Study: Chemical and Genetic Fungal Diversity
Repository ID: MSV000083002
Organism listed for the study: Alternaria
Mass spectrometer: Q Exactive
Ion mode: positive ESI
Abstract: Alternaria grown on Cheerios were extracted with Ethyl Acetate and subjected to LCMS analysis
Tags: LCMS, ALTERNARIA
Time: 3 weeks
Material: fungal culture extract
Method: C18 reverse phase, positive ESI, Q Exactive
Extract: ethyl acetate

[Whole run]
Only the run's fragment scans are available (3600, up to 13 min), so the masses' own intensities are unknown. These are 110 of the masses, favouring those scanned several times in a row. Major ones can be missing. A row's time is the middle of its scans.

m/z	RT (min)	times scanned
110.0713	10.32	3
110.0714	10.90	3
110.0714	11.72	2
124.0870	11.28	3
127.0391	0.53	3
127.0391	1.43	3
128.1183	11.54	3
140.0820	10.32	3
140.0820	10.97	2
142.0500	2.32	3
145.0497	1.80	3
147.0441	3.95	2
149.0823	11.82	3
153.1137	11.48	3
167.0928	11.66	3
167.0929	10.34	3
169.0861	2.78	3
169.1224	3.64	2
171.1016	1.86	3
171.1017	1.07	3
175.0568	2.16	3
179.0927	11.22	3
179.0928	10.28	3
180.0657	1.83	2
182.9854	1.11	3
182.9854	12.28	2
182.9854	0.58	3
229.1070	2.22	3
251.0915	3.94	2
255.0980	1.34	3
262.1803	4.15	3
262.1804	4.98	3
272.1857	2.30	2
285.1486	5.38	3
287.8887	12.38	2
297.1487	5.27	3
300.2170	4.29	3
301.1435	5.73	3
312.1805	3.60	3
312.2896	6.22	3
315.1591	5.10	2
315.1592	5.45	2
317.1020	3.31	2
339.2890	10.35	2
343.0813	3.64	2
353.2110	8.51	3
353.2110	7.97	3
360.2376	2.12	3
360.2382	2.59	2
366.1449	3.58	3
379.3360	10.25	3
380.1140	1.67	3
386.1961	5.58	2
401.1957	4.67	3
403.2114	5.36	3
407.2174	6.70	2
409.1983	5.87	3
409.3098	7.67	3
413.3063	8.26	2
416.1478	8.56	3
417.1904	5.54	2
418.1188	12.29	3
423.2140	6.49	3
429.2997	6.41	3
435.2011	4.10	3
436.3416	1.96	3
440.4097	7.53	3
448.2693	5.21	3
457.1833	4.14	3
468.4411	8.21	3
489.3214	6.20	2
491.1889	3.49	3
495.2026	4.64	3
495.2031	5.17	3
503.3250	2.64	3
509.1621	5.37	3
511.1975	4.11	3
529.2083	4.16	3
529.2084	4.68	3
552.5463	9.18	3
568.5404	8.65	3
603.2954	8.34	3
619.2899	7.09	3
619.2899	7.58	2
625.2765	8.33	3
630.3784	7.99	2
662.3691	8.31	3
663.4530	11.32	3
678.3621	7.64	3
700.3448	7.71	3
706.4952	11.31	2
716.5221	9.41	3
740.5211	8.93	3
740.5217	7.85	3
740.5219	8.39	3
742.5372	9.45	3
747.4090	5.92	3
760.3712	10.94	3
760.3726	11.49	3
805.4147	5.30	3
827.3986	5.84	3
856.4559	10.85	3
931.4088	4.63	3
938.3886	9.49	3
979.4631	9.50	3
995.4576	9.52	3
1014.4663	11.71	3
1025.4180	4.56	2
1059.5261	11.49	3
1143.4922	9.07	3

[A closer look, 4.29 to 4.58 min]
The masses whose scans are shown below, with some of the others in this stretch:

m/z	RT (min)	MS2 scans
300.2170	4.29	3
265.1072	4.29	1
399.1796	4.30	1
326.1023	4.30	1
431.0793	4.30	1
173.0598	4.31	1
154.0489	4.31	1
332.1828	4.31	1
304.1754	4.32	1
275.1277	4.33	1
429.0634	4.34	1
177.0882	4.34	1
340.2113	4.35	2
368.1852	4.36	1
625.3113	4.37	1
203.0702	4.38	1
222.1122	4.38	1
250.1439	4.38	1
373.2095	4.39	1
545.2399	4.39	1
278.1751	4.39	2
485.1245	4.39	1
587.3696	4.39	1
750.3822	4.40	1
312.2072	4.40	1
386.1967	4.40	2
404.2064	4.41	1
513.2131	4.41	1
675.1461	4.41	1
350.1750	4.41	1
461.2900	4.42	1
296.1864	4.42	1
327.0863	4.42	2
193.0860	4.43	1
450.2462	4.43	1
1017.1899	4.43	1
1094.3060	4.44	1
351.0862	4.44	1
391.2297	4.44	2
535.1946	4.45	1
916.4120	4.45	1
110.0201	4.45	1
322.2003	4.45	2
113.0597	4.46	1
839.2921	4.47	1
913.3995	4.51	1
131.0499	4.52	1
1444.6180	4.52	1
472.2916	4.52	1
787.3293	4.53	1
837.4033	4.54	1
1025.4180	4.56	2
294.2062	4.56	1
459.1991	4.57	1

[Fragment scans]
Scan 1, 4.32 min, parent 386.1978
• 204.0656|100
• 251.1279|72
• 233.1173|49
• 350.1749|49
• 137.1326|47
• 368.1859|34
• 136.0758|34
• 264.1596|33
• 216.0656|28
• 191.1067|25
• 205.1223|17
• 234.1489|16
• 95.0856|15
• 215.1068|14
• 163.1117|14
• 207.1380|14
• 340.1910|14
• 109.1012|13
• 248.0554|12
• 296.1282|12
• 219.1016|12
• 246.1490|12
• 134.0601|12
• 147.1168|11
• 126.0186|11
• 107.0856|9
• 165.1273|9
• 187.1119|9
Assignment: C22H28NO5+; most likely C22H27NO5 as [M+H]+. No structure assigned.
Candidates for C22H27NO5 [M+H]+, with the chance of each: 0.19 CCC(C)C=C(C)C=C(C)C(O)=C1C(=O)NC(C(O)c2ccc(O)cc2)C1=O; 0.81 not listed
Annotated peaks: 95.0856: C7H11+; 107.0856: C8H11+; 109.1012: C8H13+; 126.0186: C5H4NO3+; 134.0601: C8H8NO+; 136.0758: C8H10NO+; 137.1326: C10H17+; 147.1168: C11H15+; 163.1117: C11H15O+; 165.1273: C11H17O+; 187.1119: C13H15O+ (loss of C9H13NO4); 191.1067: C12H15O2+ (loss of C10H13NO3); 204.0656: C11H10NO3+ (loss of C11H18O2); 205.1223: C13H17O2+ (loss of C9H11NO3); 207.1380: C13H19O2+ (loss of C9H9NO3); 215.1068: C14H15O2+ (loss of C8H13NO3); 216.0656: C12H10NO3+ (loss of C10H18O2); 219.1016: C13H15O3+ (loss of C9H13NO2); 233.1173: C14H17O3+ (loss of C8H11NO2); 234.1489: C14H20NO2+ (loss of C8H8O3); 246.1490: C15H20NO2+ (loss of C7H8O3); 248.0554: C12H10NO5+ (loss of C10H18); 251.1279: C14H19O4+ (loss of C8H9NO); 264.1596: C15H22NO3+ (loss of C7H6O2); 296.1282: C18H18NO3+ (loss of C4H10O2); 340.1910: C21H26NO3+ (loss of CH2O2); 350.1749: C22H24NO3+ (loss of 2 H2O); 368.1859: C22H26NO4+ (loss of H2O)

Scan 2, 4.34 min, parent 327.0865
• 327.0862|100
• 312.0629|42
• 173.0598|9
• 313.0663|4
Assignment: C18H15O6+; most likely C18H14O6 as [M+H]+. No structure assigned.
Annotated peaks: 173.0598: C11H9O2+ (loss of C7H6O4); 312.0629: C17H12O6+•; 327.0862: C18H15O6+ (precursor)

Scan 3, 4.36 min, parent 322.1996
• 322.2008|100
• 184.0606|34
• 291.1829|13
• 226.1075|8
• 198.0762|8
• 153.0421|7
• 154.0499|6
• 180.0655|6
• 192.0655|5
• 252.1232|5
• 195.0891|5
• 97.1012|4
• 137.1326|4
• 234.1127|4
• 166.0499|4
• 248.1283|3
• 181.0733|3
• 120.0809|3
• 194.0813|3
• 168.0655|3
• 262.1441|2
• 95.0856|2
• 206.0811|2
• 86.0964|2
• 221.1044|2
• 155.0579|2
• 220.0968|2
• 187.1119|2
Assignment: C18H28NO4+; most likely C18H27NO4 as [M+H]+. No structure assigned.
Annotated peaks: 86.0964: C5H12N+; 95.0856: C7H11+; 97.1012: C7H13+; 120.0809: C8H10N+; 137.1326: C10H17+ (loss of C8H11NO4); 153.0421: C7H7NO3+•; 154.0499: C7H8NO3+ (loss of C11H20O); 166.0499: C8H8NO3+ (loss of C10H20O); 168.0655: C8H10NO3+ (loss of C10H18O); 180.0655: C9H10NO3+ (loss of C9H18O); 184.0606: C8H10NO4+ (loss of C10H18); 187.1119: C13H15O+ (loss of C5H13NO3); 192.0655: C10H10NO3+ (loss of C8H18O); 194.0813: C10H12NO3+ (loss of C8H16O); 195.0891: C10H13NO3+•; 198.0762: C9H12NO4+ (loss of C9H16); 206.0811: C11H12NO3+ (loss of C7H16O); 220.0968: C12H14NO3+ (loss of C6H14O); 226.1075: C11H16NO4+ (loss of C7H12); 234.1127: C13H16NO3+ (loss of C5H12O); 248.1283: C14H18NO3+ (loss of C4H10O); 252.1232: C13H18NO4+ (loss of C5H10); 262.1441: C15H20NO3+ (loss of C3H8O); 291.1829: C17H25NO3+•; 322.2008: C18H28NO4+ (precursor)

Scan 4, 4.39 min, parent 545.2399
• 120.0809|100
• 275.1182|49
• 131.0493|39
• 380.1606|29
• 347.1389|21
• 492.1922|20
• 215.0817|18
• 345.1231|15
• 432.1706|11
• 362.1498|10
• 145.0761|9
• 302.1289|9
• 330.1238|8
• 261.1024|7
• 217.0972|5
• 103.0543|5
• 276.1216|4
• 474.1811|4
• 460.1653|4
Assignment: Ion formula probably C30H33N4O6+. Class: Carboxylic acids and derivatives.
Annotated peaks: 103.0543: C8H7+; 120.0809: C8H10N+; 131.0493: C9H7O+; 145.0761: C9H9N2+; 215.0817: C12H11N2O2+; 217.0972: C12H13N2O2+; 261.1024: C17H13N2O+; 275.1182: C18H15N2O+; 302.1289: C19H16N3O+; 330.1238: C20H16N3O2+; 345.1231: C21H17N2O3+; 347.1389: C21H19N2O3+ (loss of C9H14N2O3); 362.1498: C21H20N3O3+ (loss of C9H13NO3); 380.1606: C21H22N3O4+ (loss of C9H11NO2); 432.1706: C28H22N3O2+; 460.1653: C29H22N3O3+; 474.1811: C30H24N3O3+; 492.1922: C30H26N3O4+ (loss of 2 H2O + NH3)

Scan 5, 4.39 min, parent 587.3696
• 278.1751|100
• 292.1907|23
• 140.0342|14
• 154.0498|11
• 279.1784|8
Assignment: Ion formula probably C33H51N2O7+.
Annotated peaks: 140.0342: C6H6NO3+; 154.0498: C7H8NO3+; 278.1751: C16H24NO3+; 292.1907: C17H26NO3+

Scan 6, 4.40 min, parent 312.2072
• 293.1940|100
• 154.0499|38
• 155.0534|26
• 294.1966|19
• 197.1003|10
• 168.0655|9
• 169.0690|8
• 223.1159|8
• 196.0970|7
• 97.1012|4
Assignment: No confident match or formula.

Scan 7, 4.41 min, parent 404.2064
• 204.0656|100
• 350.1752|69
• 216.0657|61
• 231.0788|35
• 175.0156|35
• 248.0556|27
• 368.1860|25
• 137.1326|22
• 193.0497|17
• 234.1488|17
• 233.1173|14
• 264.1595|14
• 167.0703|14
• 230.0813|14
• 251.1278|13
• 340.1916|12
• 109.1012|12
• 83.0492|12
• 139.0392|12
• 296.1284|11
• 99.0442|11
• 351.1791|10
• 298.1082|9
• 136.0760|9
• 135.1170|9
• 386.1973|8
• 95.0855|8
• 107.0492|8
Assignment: C22H30NO6+; most likely C22H29NO6 as [M+H]+. No structure assigned.
Annotated peaks: 83.0492: C5H7O+; 95.0855: C7H11+; 99.0442: C5H7O2+; 107.0492: C7H7O+; 109.1012: C8H13+; 135.1170: C10H15+; 136.0760: C8H10NO+; 137.1326: C10H17+; 139.0392: C7H7O3+; 167.0703: C9H11O3+; 193.0497: C10H9O4+; 204.0656: C11H10NO3+; 216.0657: C12H10NO3+ (loss of C10H20O3); 230.0813: C13H12NO3+ (loss of C9H18O3); 233.1173: C14H17O3+ (loss of C8H13NO3); 234.1488: C14H20NO2+ (loss of C8H10O4); 248.0556: C12H10NO5+ (loss of C10H20O); 251.1278: C14H19O4+ (loss of C8H11NO2); 264.1595: C15H22NO3+ (loss of C7H8O3); 340.1916: C21H26NO3+ (loss of CH2O2 + H2O); 350.1752: C22H24NO3+ (loss of 3 H2O); 368.1860: C22H26NO4+ (loss of 2 H2O); 386.1973: C22H28NO5+ (loss of H2O)

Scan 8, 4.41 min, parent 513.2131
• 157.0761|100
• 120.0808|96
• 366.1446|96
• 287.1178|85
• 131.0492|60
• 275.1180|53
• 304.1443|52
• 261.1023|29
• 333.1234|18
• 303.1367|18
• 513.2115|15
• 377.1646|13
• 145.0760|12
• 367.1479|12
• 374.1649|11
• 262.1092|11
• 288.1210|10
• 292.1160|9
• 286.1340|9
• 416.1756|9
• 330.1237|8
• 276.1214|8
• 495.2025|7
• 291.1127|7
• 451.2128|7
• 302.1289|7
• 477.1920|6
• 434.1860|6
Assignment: C29H29N4O5+; most likely C29H28N4O5 as [M+H]+. No structure assigned. Class: Carboxylic acids and derivatives.
Annotated peaks: 120.0808: C8H10N+; 131.0492: C9H7O+; 145.0760: C9H9N2+; 157.0761: C10H9N2+; 261.1023: C17H13N2O+; 262.1092: C17H14N2O+•; 275.1180: C18H15N2O+; 286.1340: C19H16N3+; 287.1178: C19H15N2O+; 291.1127: C18H15N2O2+; 302.1289: C19H16N3O+; 303.1367: C19H17N3O+•; 304.1443: C19H18N3O+; 330.1237: C20H16N3O2+ (loss of C9H13NO3); 333.1234: C20H17N2O3+ (loss of C9H12N2O2); 366.1446: C20H20N3O4+ (loss of C9H9NO); 374.1649: C26H20N3+ (loss of C3H9NO5); 377.1646: C26H21N2O+ (loss of C3H8N2O4); 416.1756: C28H22N3O+; 434.1860: C28H24N3O2+ (loss of CH5NO3); 451.2128: C28H27N4O2+ (loss of CH2O3); 477.1920: C29H25N4O3+ (loss of 2 H2O); 495.2025: C29H27N4O4+ (loss of H2O); 513.2115: C29H29N4O5+ (precursor)

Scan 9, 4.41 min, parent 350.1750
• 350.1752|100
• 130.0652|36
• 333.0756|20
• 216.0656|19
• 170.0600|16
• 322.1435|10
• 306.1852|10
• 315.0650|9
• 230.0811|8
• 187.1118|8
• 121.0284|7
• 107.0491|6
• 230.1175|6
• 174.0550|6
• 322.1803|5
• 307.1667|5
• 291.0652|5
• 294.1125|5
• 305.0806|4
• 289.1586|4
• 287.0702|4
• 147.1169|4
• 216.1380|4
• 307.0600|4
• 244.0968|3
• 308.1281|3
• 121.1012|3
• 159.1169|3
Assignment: Ion formula probably C22H24NO3+. May be an in-source fragment.
Annotated peaks: 107.0491: C7H7O+; 121.0284: C7H5O2+; 121.1012: C9H13+; 130.0652: C9H8N+; 147.1169: C11H15+; 159.1169: C12H15+ (loss of C10H9NO3); 170.0600: C11H8NO+ (loss of C11H16O2); 174.0550: C10H8NO2+ (loss of C12H16O); 187.1118: C13H15O+ (loss of C9H9NO2); 216.0656: C12H10NO3+ (loss of C10H14); 216.1380: C14H18NO+ (loss of C8H6O2); 230.0811: C13H12NO3+ (loss of C9H12); 230.1175: C14H16NO2+ (loss of C8H8O); 244.0968: C14H14NO3+ (loss of C8H10); 289.1586: C21H21O+ (loss of CH3NO2); 294.1125: C18H16NO3+ (loss of C4H8); 306.1852: C21H24NO+ (loss of CO2); 308.1281: C19H18NO3+ (loss of C3H6); 322.1435: C20H20NO3+ (loss of C2H4); 322.1803: C21H24NO2+ (loss of CO); 350.1752: C22H24NO3+ (precursor)

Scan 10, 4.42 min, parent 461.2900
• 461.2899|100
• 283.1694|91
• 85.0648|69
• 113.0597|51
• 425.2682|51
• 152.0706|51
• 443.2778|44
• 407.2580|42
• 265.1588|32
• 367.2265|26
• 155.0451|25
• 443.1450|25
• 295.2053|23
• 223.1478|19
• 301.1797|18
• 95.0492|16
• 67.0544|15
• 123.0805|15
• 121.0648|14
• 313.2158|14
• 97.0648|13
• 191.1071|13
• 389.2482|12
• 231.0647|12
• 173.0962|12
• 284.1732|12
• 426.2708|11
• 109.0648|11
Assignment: C27H41O6+; most likely C27H40O6 as [M+H]+. No structure assigned.
Annotated peaks: 67.0544: C5H7+; 85.0648: C5H9O+; 95.0492: C6H7O+; 97.0648: C6H9O+; 109.0648: C7H9O+; 113.0597: C6H9O2+; 121.0648: C8H9O+; 123.0805: C8H11O+; 173.0962: C12H13O+; 191.1071: C12H15O2+; 223.1478: C17H19+; 231.0647: C13H11O4+; 283.1694: C19H23O2+ (loss of C8H18O4); 295.2053: C21H27O+ (loss of C6H14O5); 301.1797: C19H25O3+ (loss of C8H16O3); 313.2158: C21H29O2+ (loss of C6H12O4); 367.2265: C24H31O3+; 389.2482: C27H33O2+; 407.2580: C27H35O3+ (loss of 3 H2O); 425.2682: C27H37O4+ (loss of 2 H2O); 443.2778: C27H39O5+ (loss of H2O); 461.2899: C27H41O6+ (precursor)

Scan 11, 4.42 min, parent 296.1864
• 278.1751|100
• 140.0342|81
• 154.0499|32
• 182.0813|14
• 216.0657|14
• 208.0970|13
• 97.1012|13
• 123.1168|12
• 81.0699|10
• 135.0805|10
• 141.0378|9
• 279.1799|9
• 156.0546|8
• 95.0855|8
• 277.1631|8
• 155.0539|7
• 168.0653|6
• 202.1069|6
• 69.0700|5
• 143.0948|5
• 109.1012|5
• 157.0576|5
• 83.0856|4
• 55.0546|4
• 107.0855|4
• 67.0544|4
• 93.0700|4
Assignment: [M+H]+ of C16H25NO4; a weak lead is Akanthomycin, CC1CC(C)C(c2c(O)ccn(O)c2=O)C(C)C(C)(O)C1 or something close to it.
Candidates for C16H25NO4 [M+H]+, with the chance of each: 0.25 Akanthomycin, CC1CC(C)C(c2c(O)ccn(O)c2=O)C(C)C(C)(O)C1; 0.06 penicillenol C1, CC=CCCCC(C)C(O)=C1C(=O)C(C(C)O)N(C)C1=O; 0.69 not listed
Annotated peaks: 55.0546: C4H7+; 67.0544: C5H7+; 69.0700: C5H9+; 81.0699: C6H9+; 83.0856: C6H11+; 93.0700: C7H9+; 95.0855: C7H11+; 97.1012: C7H13+ (loss of C9H13NO4); 107.0855: C8H11+ (loss of C8H15NO4); 109.1012: C8H13+ (loss of C8H13NO4); 123.1168: C9H15+ (loss of C7H11NO4); 135.0805: C9H11O+ (loss of C7H15NO3); 140.0342: C6H6NO3+ (loss of C10H20O); 154.0499: C7H8NO3+ (loss of C9H18O); 168.0653: C8H10NO3+ (loss of C8H16O); 182.0813: C9H12NO3+ (loss of C7H14O); 202.1069: C9H16NO4+ (loss of C7H10); 208.0970: C11H14NO3+ (loss of C5H12O); 278.1751: C16H24NO3+ (loss of H2O)

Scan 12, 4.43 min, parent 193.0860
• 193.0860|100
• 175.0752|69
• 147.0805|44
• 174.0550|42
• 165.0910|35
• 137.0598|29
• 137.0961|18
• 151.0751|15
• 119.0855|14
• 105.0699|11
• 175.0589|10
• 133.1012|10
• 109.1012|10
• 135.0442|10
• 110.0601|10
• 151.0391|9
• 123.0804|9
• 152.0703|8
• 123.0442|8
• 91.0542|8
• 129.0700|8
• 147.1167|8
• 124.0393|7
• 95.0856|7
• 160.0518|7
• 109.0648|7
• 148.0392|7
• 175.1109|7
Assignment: Ion formula C11H13O3+; adduct and structure open.
Annotated peaks: 91.0542: C7H7+ (loss of C4H6O3); 95.0856: C7H11+ (loss of C4H2O3); 105.0699: C8H9+ (loss of C3H4O3); 109.0648: C7H9O+ (loss of C4H4O2); 109.1012: C8H13+ (loss of C3O3); 119.0855: C9H11+ (loss of C2H2O3); 123.0442: C7H7O2+ (loss of C4H6O); 123.0804: C8H11O+ (loss of C3H2O2); 129.0700: C10H9+ (loss of CH2O2 + H2O); 135.0442: C8H7O2+ (loss of C3H6O); 137.0598: C8H9O2+ (loss of C3H4O); 137.0961: C9H13O+ (loss of C2O2); 147.0805: C10H11O+ (loss of CH2O2); 151.0391: C8H7O3+ (loss of C3H6); 151.0751: C9H11O2+ (loss of C2H2O); 160.0518: C10H8O2+•; 165.0910: C10H13O2+ (loss of CO); 175.0752: C11H11O2+ (loss of H2O); 193.0860: C11H13O3+ (precursor)

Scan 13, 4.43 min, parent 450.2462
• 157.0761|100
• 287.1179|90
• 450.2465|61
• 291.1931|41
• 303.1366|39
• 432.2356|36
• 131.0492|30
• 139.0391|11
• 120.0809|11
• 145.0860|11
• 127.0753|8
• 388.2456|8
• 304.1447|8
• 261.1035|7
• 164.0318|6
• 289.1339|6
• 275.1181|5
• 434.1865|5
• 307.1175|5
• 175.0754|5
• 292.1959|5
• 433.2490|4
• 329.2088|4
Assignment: Precursor loses H2O to 432.2356. Fragments with one fitting formula: 157.0761 C10H9N2+, 145.0860 C7H13O3+, 139.0391 C7H7O3+, 127.0753 C7H11O2+, 120.0809 C8H10N+. Tentative formulas, best first: C20H32N7O5+, score 0.29.

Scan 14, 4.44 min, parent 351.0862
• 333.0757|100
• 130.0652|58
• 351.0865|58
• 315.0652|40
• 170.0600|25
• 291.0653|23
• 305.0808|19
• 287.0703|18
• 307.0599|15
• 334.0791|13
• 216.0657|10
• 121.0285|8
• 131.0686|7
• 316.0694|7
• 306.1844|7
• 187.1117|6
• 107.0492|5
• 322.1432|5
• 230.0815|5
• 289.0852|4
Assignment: C20H15O6+; most likely C20H14O6 as [M+H]+. No structure assigned. A better scan would help confirm this.
Candidates for C20H14O6 [M+H]+, with the chance of each: 0.13 Stemphyltoxin II, O=C1CCC2(O)c3c(ccc(O)c31)-c1ccc(O)c3c1C2C1OC1C3=O; 0.10 Alteichin, O=C1CC(O)C2c3c(ccc(O)c31)-c1ccc(O)c3c1C2(O)C=CC3=O; 0.05 O=C1CCc2c3c4c(c(O)ccc4c4ccc(O)c1c24)C(=O)C(O)C3O; 0.72 not listed
Annotated peaks: 107.0492: C7H7O+; 121.0285: C7H5O2+; 287.0703: C19H11O3+ (loss of CH2O2 + H2O); 289.0852: C19H13O3+ (loss of CH2O3); 291.0653: C18H11O4+ (loss of C2H4O2); 305.0808: C19H13O4+ (loss of CH2O2); 307.0599: C18H11O5+ (loss of C2H4O); 315.0652: C20H11O4+ (loss of 2 H2O); 333.0757: C20H13O5+ (loss of H2O); 351.0865: C20H15O6+ (precursor)

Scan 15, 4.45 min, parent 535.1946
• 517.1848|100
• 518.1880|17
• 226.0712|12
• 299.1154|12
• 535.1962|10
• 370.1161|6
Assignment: Ion formula probably C29H28N4NaO5+.
Annotated peaks: 226.0712: C10H12NO5+; 299.1154: C18H16N2NaO+; 370.1161: C20H17N3NaO3+ (loss of C9H11NO2); 517.1848: C29H26N4NaO4+ (loss of H2O); 535.1962: C29H28N4NaO5+ (precursor)

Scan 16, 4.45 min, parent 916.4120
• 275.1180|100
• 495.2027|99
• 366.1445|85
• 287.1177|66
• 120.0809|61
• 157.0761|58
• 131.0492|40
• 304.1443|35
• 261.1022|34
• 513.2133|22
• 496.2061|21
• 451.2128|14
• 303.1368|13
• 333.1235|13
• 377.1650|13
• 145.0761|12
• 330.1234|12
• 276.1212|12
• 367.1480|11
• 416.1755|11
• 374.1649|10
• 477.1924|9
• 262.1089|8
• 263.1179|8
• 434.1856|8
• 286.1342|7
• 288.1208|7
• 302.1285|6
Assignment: Fragments with one fitting formula: 157.0761 C10H9N2+, 145.0761 C9H9N2+, 120.0809 C8H10N+.

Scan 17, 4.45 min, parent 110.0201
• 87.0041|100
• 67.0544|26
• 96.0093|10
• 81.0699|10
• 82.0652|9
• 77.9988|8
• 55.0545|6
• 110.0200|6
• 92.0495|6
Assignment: Unassigned.

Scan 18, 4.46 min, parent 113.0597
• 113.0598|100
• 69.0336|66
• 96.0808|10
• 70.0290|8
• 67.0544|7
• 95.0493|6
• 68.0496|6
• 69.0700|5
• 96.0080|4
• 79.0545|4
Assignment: [M+H-H2O]+ of C6H10O3; best candidate, uncertain: (Hydroxyethyl)methacrylate, C=C(C)C(=O)OCCO.
Candidates for C6H10O3 [M+H-H2O]+, with the chance of each: 0.66 (Hydroxyethyl)methacrylate, C=C(C)C(=O)OCCO; 0.34 not listed
Annotated peaks: 67.0544: C5H7+ (loss of CH2O2); 69.0336: C4H5O+ (loss of C2H4O); 69.0700: C5H9+ (loss of CO2); 95.0493: C6H7O+ (loss of H2O); 113.0598: C6H9O2+ (precursor)

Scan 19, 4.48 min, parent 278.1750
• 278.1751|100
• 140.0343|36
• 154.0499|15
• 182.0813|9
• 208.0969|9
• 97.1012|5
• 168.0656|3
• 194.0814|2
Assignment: Ion formula C16H24NO3+; adduct and structure open.
Annotated peaks: 97.1012: C7H13+ (loss of C9H11NO3); 140.0343: C6H6NO3+ (loss of C10H18); 154.0499: C7H8NO3+ (loss of C9H16); 168.0656: C8H10NO3+ (loss of C8H14); 182.0813: C9H12NO3+ (loss of C7H12); 194.0814: C10H12NO3+ (loss of C6H12); 208.0969: C11H14NO3+ (loss of C5H10); 278.1751: C16H24NO3+ (precursor)

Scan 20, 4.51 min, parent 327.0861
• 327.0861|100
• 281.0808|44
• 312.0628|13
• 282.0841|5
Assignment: C18H15O6+; most likely C18H14O6 as [M+H]+. No structure assigned.
Annotated peaks: 281.0808: C17H13O4+ (loss of CH2O2); 312.0628: C17H12O6+•; 327.0861: C18H15O6+ (precursor)

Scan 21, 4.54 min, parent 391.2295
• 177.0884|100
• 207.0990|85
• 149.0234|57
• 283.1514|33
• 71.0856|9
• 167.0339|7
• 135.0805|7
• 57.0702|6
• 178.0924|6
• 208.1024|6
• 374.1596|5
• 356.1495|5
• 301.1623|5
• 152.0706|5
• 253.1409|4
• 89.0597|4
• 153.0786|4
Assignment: [M+H]+ of C15H30N6O6, probably Hexa(methoxymethyl)melamine, COCN(COC)c1nc(N(COC)COC)nc(N(COC)COC)n1. Class: Organonitrogen compounds.
Candidates for C15H30N6O6 [M+H]+, with the chance of each: 0.76 Hexa(methoxymethyl)melamine, COCN(COC)c1nc(N(COC)COC)nc(N(COC)COC)n1; 0.24 not listed
Annotated peaks: 57.0702: C4H9+; 71.0856: C5H11+; 89.0597: C4H9O2+; 135.0805: C9H11O+; 149.0234: C8H5O3+; 152.0706: C8H10NO2+; 167.0339: C8H7O4+; 177.0884: C7H9N6+; 207.0990: C8H11N6O+; 301.1623: C11H21N6O4+ (loss of C4H10O2)

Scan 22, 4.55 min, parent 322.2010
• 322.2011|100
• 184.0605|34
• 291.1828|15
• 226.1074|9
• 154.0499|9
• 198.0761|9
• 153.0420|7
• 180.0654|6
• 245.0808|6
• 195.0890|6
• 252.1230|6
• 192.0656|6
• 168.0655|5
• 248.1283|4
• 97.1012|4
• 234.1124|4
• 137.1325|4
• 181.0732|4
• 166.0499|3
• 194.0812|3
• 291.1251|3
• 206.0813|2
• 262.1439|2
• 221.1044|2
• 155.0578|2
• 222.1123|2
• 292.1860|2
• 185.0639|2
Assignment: C18H28NO4+; most likely C18H27NO4 as [M+H]+. No structure assigned.
Annotated peaks: 97.1012: C7H13+; 137.1325: C10H17+ (loss of C8H11NO4); 153.0420: C7H7NO3+•; 154.0499: C7H8NO3+ (loss of C11H20O); 166.0499: C8H8NO3+ (loss of C10H20O); 168.0655: C8H10NO3+ (loss of C10H18O); 180.0654: C9H10NO3+ (loss of C9H18O); 181.0732: C9H11NO3+•; 184.0605: C8H10NO4+ (loss of C10H18); 192.0656: C10H10NO3+ (loss of C8H18O); 194.0812: C10H12NO3+ (loss of C8H16O); 195.0890: C10H13NO3+•; 198.0761: C9H12NO4+ (loss of C9H16); 206.0813: C11H12NO3+ (loss of C7H16O); 222.1123: C12H16NO3+ (loss of C6H12O); 226.1074: C11H16NO4+ (loss of C7H12); 234.1124: C13H16NO3+ (loss of C5H12O); 248.1283: C14H18NO3+ (loss of C4H10O); 252.1230: C13H18NO4+ (loss of C5H10); 262.1439: C15H20NO3+ (loss of C3H8O); 291.1828: C17H25NO3+•; 322.2011: C18H28NO4+ (precursor)

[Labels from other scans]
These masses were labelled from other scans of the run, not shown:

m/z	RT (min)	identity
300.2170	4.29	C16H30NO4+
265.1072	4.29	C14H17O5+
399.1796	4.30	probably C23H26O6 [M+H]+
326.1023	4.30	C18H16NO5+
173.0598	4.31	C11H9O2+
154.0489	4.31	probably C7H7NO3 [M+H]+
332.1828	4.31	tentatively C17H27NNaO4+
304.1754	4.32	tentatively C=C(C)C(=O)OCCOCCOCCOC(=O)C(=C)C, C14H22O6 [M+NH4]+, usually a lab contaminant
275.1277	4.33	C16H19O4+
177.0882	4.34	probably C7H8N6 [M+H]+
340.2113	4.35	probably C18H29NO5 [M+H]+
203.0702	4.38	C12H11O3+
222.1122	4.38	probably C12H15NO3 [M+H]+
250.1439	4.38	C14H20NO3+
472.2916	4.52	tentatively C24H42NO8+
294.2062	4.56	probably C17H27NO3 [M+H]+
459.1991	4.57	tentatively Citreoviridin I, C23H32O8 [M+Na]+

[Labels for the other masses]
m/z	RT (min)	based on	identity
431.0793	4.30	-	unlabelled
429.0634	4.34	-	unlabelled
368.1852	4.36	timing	probably [M+H-2H2O]+ of the molecule that gives 404.2064 (C22H29NO6)
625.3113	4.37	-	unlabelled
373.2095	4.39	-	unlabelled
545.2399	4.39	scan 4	tentatively C30H33N4O6+
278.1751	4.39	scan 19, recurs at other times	C16H24NO3+ (perhaps background, or a peak's tail)
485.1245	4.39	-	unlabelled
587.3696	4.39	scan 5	tentatively C33H51N2O7+
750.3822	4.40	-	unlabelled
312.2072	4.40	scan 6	unlabelled
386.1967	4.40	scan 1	probably C22H27NO5 [M+H]+
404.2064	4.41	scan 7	probably C22H29NO6 [M+H]+
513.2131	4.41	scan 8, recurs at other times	probably C29H28N4O5 [M+H]+ (perhaps background, or a peak's tail)
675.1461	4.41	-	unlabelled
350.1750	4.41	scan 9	tentatively C22H24NO3+
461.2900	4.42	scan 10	probably C27H40O6 [M+H]+
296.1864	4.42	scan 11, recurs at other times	tentatively Akanthomycin or an isomer, C16H25NO4 [M+H]+ (perhaps background, or a peak's tail)
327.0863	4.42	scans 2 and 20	probably C18H14O6 [M+H]+
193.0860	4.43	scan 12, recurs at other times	C11H13O3+ (perhaps background, or a peak's tail)
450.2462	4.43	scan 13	unlabelled
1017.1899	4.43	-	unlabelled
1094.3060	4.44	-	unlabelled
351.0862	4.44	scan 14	probably C20H14O6 [M+H]+
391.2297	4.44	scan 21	likely Hexa(methoxymethyl)melamine, C15H30N6O6 [M+H]+, usually a lab contaminant
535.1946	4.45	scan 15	tentatively C29H28N4NaO5+
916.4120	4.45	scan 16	unlabelled
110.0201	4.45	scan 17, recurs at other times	unlabelled (perhaps background, or a peak's tail)
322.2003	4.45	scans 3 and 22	probably C18H27NO4 [M+H]+
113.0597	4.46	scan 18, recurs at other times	tentatively (Hydroxyethyl)methacrylate, C6H10O3 [M+H-H2O]+, usually a lab contaminant (perhaps background, or a peak's tail)
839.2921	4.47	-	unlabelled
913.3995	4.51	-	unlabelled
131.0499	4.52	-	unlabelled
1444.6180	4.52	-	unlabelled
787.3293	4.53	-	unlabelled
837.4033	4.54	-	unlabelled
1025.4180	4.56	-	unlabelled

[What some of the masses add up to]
- At 4.41 min, 2 masses probably come from one molecule, C22H29NO6: 404.2064 [M+H]+ and 368.1852 [M+H-2H2O]+.